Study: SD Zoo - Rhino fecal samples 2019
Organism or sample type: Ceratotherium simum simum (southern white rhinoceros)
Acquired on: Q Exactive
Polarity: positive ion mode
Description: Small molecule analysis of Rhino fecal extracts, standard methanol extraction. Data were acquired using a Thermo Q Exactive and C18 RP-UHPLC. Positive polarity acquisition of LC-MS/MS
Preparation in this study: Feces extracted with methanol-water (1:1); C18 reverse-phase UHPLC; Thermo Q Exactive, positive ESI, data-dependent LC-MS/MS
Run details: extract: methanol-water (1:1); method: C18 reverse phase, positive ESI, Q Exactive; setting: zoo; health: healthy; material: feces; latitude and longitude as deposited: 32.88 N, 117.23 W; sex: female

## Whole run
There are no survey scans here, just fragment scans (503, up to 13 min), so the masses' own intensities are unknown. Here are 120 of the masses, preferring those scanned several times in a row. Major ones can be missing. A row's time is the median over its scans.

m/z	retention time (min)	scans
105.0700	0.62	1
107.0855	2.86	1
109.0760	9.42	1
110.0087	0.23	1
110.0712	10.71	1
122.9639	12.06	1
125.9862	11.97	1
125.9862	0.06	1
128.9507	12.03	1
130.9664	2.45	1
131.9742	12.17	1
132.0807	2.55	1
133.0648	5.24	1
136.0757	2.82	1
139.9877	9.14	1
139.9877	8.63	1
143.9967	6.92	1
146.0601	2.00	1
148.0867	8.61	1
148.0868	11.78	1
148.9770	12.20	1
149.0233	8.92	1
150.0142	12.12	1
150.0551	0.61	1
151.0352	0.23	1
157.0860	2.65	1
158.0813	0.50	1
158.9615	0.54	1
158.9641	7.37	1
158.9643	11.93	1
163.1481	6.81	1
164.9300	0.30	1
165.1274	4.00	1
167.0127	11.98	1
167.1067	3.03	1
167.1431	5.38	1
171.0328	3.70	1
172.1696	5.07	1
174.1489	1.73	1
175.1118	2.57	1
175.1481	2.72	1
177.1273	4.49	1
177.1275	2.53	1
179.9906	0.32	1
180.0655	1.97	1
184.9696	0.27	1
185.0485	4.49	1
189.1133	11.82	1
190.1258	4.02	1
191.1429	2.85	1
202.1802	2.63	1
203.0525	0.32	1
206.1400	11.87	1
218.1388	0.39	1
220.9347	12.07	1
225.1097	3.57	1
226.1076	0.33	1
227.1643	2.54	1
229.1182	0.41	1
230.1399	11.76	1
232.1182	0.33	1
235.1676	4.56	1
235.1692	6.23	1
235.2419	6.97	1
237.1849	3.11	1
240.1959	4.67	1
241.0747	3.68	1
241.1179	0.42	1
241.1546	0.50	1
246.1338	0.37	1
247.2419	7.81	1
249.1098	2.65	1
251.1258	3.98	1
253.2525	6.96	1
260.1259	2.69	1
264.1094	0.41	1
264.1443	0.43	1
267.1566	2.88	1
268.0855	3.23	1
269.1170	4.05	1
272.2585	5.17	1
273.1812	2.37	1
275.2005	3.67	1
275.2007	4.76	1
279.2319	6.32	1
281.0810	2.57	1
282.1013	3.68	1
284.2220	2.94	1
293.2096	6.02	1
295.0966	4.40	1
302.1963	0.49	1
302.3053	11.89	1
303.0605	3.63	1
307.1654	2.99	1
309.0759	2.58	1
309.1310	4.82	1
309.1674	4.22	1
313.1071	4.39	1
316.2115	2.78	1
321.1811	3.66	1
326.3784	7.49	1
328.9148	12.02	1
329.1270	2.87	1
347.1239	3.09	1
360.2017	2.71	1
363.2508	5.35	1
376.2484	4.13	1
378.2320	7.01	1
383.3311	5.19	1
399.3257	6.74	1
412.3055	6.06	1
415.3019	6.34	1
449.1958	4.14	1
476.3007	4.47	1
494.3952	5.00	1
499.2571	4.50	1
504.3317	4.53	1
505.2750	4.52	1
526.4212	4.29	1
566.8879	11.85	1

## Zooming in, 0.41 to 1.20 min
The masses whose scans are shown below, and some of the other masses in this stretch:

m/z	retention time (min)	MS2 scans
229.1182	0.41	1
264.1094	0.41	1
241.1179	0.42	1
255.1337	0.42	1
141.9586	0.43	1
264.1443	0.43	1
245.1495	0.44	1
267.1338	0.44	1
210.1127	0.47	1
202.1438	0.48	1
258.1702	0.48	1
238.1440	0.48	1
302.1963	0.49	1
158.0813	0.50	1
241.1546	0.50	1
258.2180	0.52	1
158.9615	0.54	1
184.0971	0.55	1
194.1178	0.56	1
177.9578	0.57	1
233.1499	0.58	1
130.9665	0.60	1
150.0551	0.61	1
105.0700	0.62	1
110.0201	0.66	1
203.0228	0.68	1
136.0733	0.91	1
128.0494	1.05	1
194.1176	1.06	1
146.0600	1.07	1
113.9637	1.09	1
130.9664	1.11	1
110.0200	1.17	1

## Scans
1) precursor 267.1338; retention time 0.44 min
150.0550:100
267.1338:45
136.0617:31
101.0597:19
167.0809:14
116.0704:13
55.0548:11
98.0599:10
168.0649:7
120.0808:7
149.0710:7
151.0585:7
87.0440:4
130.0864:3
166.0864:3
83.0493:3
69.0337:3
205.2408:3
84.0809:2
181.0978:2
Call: Tentative composition C13H19N2O4+. This ion alone may not settle the call.
Peak formulas, by exact mass:
- m/z 267.1338 C13H19N2O4+ precursor
- m/z 168.0649 C8H10NO3+
- m/z 167.0809 C8H11N2O2+
- m/z 150.0550 C8H8NO2+
- m/z 149.0710 C8H9N2O+
- m/z 120.0808 C8H10N+
- m/z 116.0704 C5H10NO2+
- m/z 101.0597 C5H9O2+
- m/z 98.0599 C5H8NO+
- m/z 87.0440 C4H7O2+
- m/z 55.0548 C4H7+

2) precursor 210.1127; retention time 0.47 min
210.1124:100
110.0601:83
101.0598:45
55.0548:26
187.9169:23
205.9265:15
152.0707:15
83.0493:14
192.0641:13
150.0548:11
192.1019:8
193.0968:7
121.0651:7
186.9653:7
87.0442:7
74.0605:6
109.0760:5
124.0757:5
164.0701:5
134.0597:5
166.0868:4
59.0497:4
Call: Ion C11H16NO3+, likely [M+H]+ of C11H15NO3; structure open.
Peak formulas, by exact mass:
- m/z 210.1124 C11H16NO3+ precursor
- m/z 192.1019 C11H14NO2+
- m/z 166.0868 C9H12NO2+
- m/z 164.0701 C9H10NO2+
- m/z 152.0707 C8H10NO2+
- m/z 150.0548 C8H8NO2+
- m/z 134.0597 C8H8NO+
- m/z 124.0757 C7H10NO+
- m/z 121.0651 C8H9O+
- m/z 110.0601 C6H8NO+
- m/z 101.0598 C5H9O2+
- m/z 87.0442 C4H7O2+
- m/z 83.0493 C5H7O+
- m/z 74.0605 C3H8NO+
- m/z 59.0497 C3H7O+
- m/z 55.0548 C4H7+

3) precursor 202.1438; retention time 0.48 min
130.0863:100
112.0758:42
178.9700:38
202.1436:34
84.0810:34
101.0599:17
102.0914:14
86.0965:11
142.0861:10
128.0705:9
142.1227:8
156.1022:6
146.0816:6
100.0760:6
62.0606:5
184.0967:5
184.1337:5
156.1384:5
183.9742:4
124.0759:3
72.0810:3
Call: Ion C10H20NO3+, likely [M+H]+ of C10H19NO3; structure open.
Peak formulas, by exact mass:
- m/z 202.1436 C10H20NO3+ precursor
- m/z 184.1337 C10H18NO2+
- m/z 156.1384 C9H18NO+
- m/z 156.1022 C8H14NO2+
- m/z 146.0816 C6H12NO3+
- m/z 142.1227 C8H16NO+
- m/z 142.0861 C7H12NO2+
- m/z 130.0863 C6H12NO2+
- m/z 128.0705 C6H10NO2+
- m/z 112.0758 C6H10NO+
- m/z 102.0914 C5H12NO+
- m/z 101.0599 C5H9O2+
- m/z 100.0760 C5H10NO+
- m/z 86.0965 C5H12N+
- m/z 84.0810 C5H10N+
- m/z 62.0606 C2H8NO+
Structure candidates for C10H19NO3 [M+H]+, most likely first:
- 30% CC(=O)CC(C)NC(C(=O)O)C(C)C
- 70% something else

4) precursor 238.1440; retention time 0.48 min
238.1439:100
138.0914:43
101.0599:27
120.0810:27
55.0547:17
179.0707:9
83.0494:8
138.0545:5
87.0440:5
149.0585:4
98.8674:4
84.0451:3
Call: Ion C13H20NO3+, likely [M+H]+ of C13H19NO3; structure open.
Peak formulas, by exact mass:
- m/z 238.1439 C13H20NO3+ precursor
- m/z 179.0707 C10H11O3+
- m/z 138.0914 C8H12NO+
- m/z 138.0545 C7H8NO2+
- m/z 120.0810 C8H10N+
- m/z 101.0599 C5H9O2+
- m/z 87.0440 C4H7O2+
- m/z 84.0451 C4H6NO+
- m/z 83.0494 C5H7O+
- m/z 55.0547 C4H7+
Structure candidates for C13H19NO3 [M+H]+, most likely first:
- 38% 7-Angelylretronecine, CC=C(C)C(=O)OC1CCN2CC=C(CO)C12
- 7% CC=C(C)C(=O)OCC1=CCN2CCC(O)C12
- 6% CC=C(C)C(=O)OCC1=CCN2CC(O)CC12
- 5% CC=C(C)C(=O)OC1CC2C(CO)=CCN2C1
- 44% something else

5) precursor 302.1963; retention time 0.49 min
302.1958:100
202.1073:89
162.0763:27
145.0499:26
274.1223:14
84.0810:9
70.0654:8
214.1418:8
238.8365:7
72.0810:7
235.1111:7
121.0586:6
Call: Likely CC1(C)CC(O)CC(C)(C)N1CCOC(=O)CCC(=O)O (C15H27NO5, [M+H]+).
Peak formulas, by exact mass:
- m/z 302.1958 C15H28NO5+ precursor
- m/z 202.1073 C9H16NO4+
- m/z 162.0763 C6H12NO4+
- m/z 145.0499 C6H9O4+ (piece *CCOC(=O)CCC(=O)O)
- m/z 84.0810 C5H10N+ tetrahydropyridinium (piperidine type)
- m/z 72.0810 C4H10N+
- m/z 70.0654 C4H8N+
Structure candidates for C15H27NO5 [M+H]+, most likely first:
- 70% CC1(C)CC(O)CC(C)(C)N1CCOC(=O)CCC(=O)O
- 30% something else

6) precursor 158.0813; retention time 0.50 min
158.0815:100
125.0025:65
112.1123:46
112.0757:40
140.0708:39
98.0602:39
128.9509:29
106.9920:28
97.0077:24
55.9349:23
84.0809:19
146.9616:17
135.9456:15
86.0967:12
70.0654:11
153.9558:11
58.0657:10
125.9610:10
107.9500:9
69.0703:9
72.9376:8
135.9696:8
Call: Ion C7H12NO3+, likely [M+H]+ of C7H11NO3; structure open.

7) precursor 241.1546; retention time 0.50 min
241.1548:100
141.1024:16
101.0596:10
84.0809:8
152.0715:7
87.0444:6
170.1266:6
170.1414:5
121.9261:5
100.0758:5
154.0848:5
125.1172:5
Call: Tentative composition C12H21N2O3+.
Peak formulas, by exact mass:
- m/z 241.1548 C12H21N2O3+ precursor
- m/z 152.0715 C8H10NO2+
- m/z 141.1024 C7H13N2O+
- m/z 101.0596 C5H9O2+
- m/z 100.0758 C5H10NO+
- m/z 87.0444 C4H7O2+
- m/z 84.0809 C5H10N+
Structure candidates for C12H20N2O3 [M+H]+, most likely first:
- 11% tert-butyl 6-oxo-1,7-diazaspiro[4.4]nonane-1-carboxylate, CC(C)(C)OC(=O)N1CCCC12CCNC2=O
- 89% something else

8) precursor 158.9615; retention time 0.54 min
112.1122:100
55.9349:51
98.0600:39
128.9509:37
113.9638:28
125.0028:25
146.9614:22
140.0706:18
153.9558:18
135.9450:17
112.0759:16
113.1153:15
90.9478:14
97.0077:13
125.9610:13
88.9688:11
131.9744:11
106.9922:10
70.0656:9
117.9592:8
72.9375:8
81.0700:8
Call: Likely salt cluster ion.

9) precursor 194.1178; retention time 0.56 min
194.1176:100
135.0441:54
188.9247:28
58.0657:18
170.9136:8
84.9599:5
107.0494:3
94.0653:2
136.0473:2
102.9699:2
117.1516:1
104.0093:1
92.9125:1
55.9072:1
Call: Tentatively (4-carboxyphenyl)methyl-trimethylazanium, C[N+](C)(C)Cc1ccc(C(=O)O)cc1 (C11H16NO2, [M]+). Class: Benzene and substituted derivatives.
Peak formulas, by exact mass:
- m/z 194.1176 C11H16NO2+ precursor
- m/z 135.0441 C8H7O2+
- m/z 107.0494 C7H7O+
- m/z 58.0657 C3H8N+
Structure candidates for C11H16NO2 [M]+, most likely first:
- 67% (4-carboxyphenyl)methyl-trimethylazanium, C[N+](C)(C)Cc1ccc(C(=O)O)cc1
- 3% (3-carboxyphenyl)methyl-trimethylazanium, C[N+](C)(C)Cc1cccc(C(=O)O)c1
- 30% something else

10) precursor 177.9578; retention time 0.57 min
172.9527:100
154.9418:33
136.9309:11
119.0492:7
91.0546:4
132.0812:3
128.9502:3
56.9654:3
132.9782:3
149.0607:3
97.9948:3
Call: Likely inorganic or metal-containing ion.

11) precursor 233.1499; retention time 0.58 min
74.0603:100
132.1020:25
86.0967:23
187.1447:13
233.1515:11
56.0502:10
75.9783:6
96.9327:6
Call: Ion C10H21N2O4+, likely [M+H]+ of C10H20N2O4; structure open.
Peak formulas, by exact mass:
- m/z 233.1515 C10H21N2O4+ precursor
- m/z 187.1447 C9H19N2O2+
- m/z 132.1020 C6H14NO2+
- m/z 86.0967 C5H12N+
- m/z 74.0603 C3H8NO+
- m/z 56.0502 C3H6N+

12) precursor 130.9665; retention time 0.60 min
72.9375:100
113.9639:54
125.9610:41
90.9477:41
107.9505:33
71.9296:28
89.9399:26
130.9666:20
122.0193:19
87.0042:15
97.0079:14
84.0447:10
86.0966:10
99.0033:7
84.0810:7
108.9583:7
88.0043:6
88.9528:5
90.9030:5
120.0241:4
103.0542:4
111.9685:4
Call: Likely inorganic or metal-containing ion.

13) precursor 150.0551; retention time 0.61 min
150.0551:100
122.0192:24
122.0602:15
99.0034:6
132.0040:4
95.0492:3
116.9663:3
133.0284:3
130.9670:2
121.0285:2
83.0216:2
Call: Composition C8H8NO2+; not identified further.

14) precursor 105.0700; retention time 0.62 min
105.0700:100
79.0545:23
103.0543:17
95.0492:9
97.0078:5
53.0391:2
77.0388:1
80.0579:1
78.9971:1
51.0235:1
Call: Composition C8H9+; not identified further.

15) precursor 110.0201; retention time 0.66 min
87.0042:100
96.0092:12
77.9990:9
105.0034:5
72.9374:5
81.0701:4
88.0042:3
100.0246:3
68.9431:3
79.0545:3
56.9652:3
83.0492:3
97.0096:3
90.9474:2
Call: Likely inorganic or metal-containing ion. A better scan would help confirm this.

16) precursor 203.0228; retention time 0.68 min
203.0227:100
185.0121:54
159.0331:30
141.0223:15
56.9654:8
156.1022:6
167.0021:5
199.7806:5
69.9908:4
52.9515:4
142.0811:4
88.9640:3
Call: Probably not a sample metabolite as such: calcium adduct ion, CaC6H11O5+.

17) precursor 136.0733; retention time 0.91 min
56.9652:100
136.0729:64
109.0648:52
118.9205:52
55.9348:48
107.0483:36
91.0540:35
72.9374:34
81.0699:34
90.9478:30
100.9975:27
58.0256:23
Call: Likely inorganic or metal-containing ion.

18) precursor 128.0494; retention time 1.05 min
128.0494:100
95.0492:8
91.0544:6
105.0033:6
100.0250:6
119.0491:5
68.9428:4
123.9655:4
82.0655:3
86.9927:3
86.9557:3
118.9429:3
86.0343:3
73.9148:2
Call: Composition C9H6N+; not identified further. This ion alone may not settle the call.

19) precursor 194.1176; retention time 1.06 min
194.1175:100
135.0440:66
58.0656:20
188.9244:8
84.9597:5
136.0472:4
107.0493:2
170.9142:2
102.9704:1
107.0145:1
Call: Tentatively (4-carboxyphenyl)methyl-trimethylazanium, C[N+](C)(C)Cc1ccc(C(=O)O)cc1 (C11H16NO2, [M]+).
Peak formulas, by exact mass:
- m/z 194.1175 C11H16NO2+ precursor
- m/z 135.0440 C8H7O2+
- m/z 58.0656 C3H8N+
Structure candidates for C11H16NO2 [M]+, most likely first:
- 56% (4-carboxyphenyl)methyl-trimethylazanium, C[N+](C)(C)Cc1ccc(C(=O)O)cc1
- 6% (3-carboxyphenyl)methyl-trimethylazanium, C[N+](C)(C)Cc1cccc(C(=O)O)c1
- 38% something else

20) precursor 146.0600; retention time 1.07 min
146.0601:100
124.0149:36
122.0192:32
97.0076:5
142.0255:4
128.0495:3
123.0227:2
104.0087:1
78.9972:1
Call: Composition C9H8NO+; not identified further.

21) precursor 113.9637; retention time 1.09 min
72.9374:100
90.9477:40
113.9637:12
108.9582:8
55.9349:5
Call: Probably not a sample metabolite as such: iron adduct ion, FeC2H4NO+.

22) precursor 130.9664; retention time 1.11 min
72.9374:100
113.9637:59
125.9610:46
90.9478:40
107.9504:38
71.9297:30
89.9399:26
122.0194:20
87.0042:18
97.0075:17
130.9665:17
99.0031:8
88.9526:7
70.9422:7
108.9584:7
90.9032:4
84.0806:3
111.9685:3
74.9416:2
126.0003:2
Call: Likely inorganic or metal-containing ion.

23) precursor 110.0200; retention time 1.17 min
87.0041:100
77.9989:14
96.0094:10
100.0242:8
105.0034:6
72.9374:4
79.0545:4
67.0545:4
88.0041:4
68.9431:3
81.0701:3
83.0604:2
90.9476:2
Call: Likely inorganic or metal-containing ion. A better scan would help confirm this.

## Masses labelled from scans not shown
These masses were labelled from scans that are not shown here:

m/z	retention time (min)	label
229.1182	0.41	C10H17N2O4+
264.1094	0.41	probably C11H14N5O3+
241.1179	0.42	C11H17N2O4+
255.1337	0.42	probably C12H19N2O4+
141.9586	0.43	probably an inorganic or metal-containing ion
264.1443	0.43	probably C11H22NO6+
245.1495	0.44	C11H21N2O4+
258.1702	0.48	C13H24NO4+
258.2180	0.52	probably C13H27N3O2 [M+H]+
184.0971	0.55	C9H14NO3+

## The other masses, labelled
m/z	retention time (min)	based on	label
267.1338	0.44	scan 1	tentatively C13H19N2O4+
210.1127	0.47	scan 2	probably C11H15NO3 [M+H]+
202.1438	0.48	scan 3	probably C10H19NO3 [M+H]+
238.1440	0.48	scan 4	probably C13H19NO3 [M+H]+
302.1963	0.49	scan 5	likely CC1(C)CC(O)CC(C)(C)N1CCOC(=O)CCC(=O)O, C15H27NO5 [M+H]+, usually a lab contaminant
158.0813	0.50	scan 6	probably C7H11NO3 [M+H]+
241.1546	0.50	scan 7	tentatively C12H21N2O3+
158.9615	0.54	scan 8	probably a salt cluster ion
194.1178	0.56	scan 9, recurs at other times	tentatively (4-carboxyphenyl)methyl-trimethylazanium, C11H16NO2 [M]+, usually a lab contaminant (perhaps background, or a peak's tail)
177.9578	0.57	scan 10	probably an inorganic or metal-containing ion
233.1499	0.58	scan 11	probably C10H20N2O4 [M+H]+
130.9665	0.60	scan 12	probably an inorganic or metal-containing ion
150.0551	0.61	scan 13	probably C8H8NO2+
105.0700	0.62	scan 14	probably C8H9+
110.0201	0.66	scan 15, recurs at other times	probably an inorganic or metal-containing ion (perhaps background, or a peak's tail)
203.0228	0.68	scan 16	probably a calcium adduct ion
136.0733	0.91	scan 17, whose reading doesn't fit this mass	unknown
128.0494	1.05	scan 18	probably C9H6N+
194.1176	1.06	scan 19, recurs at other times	tentatively (4-carboxyphenyl)methyl-trimethylazanium, C11H16NO2 [M]+, usually a lab contaminant (perhaps background, or a peak's tail)
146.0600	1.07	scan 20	probably C9H8NO+
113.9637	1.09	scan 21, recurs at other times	probably an iron adduct ion (perhaps background, or a peak's tail)
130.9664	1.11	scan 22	probably an inorganic or metal-containing ion
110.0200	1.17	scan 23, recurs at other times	probably an inorganic or metal-containing ion (perhaps background, or a peak's tail)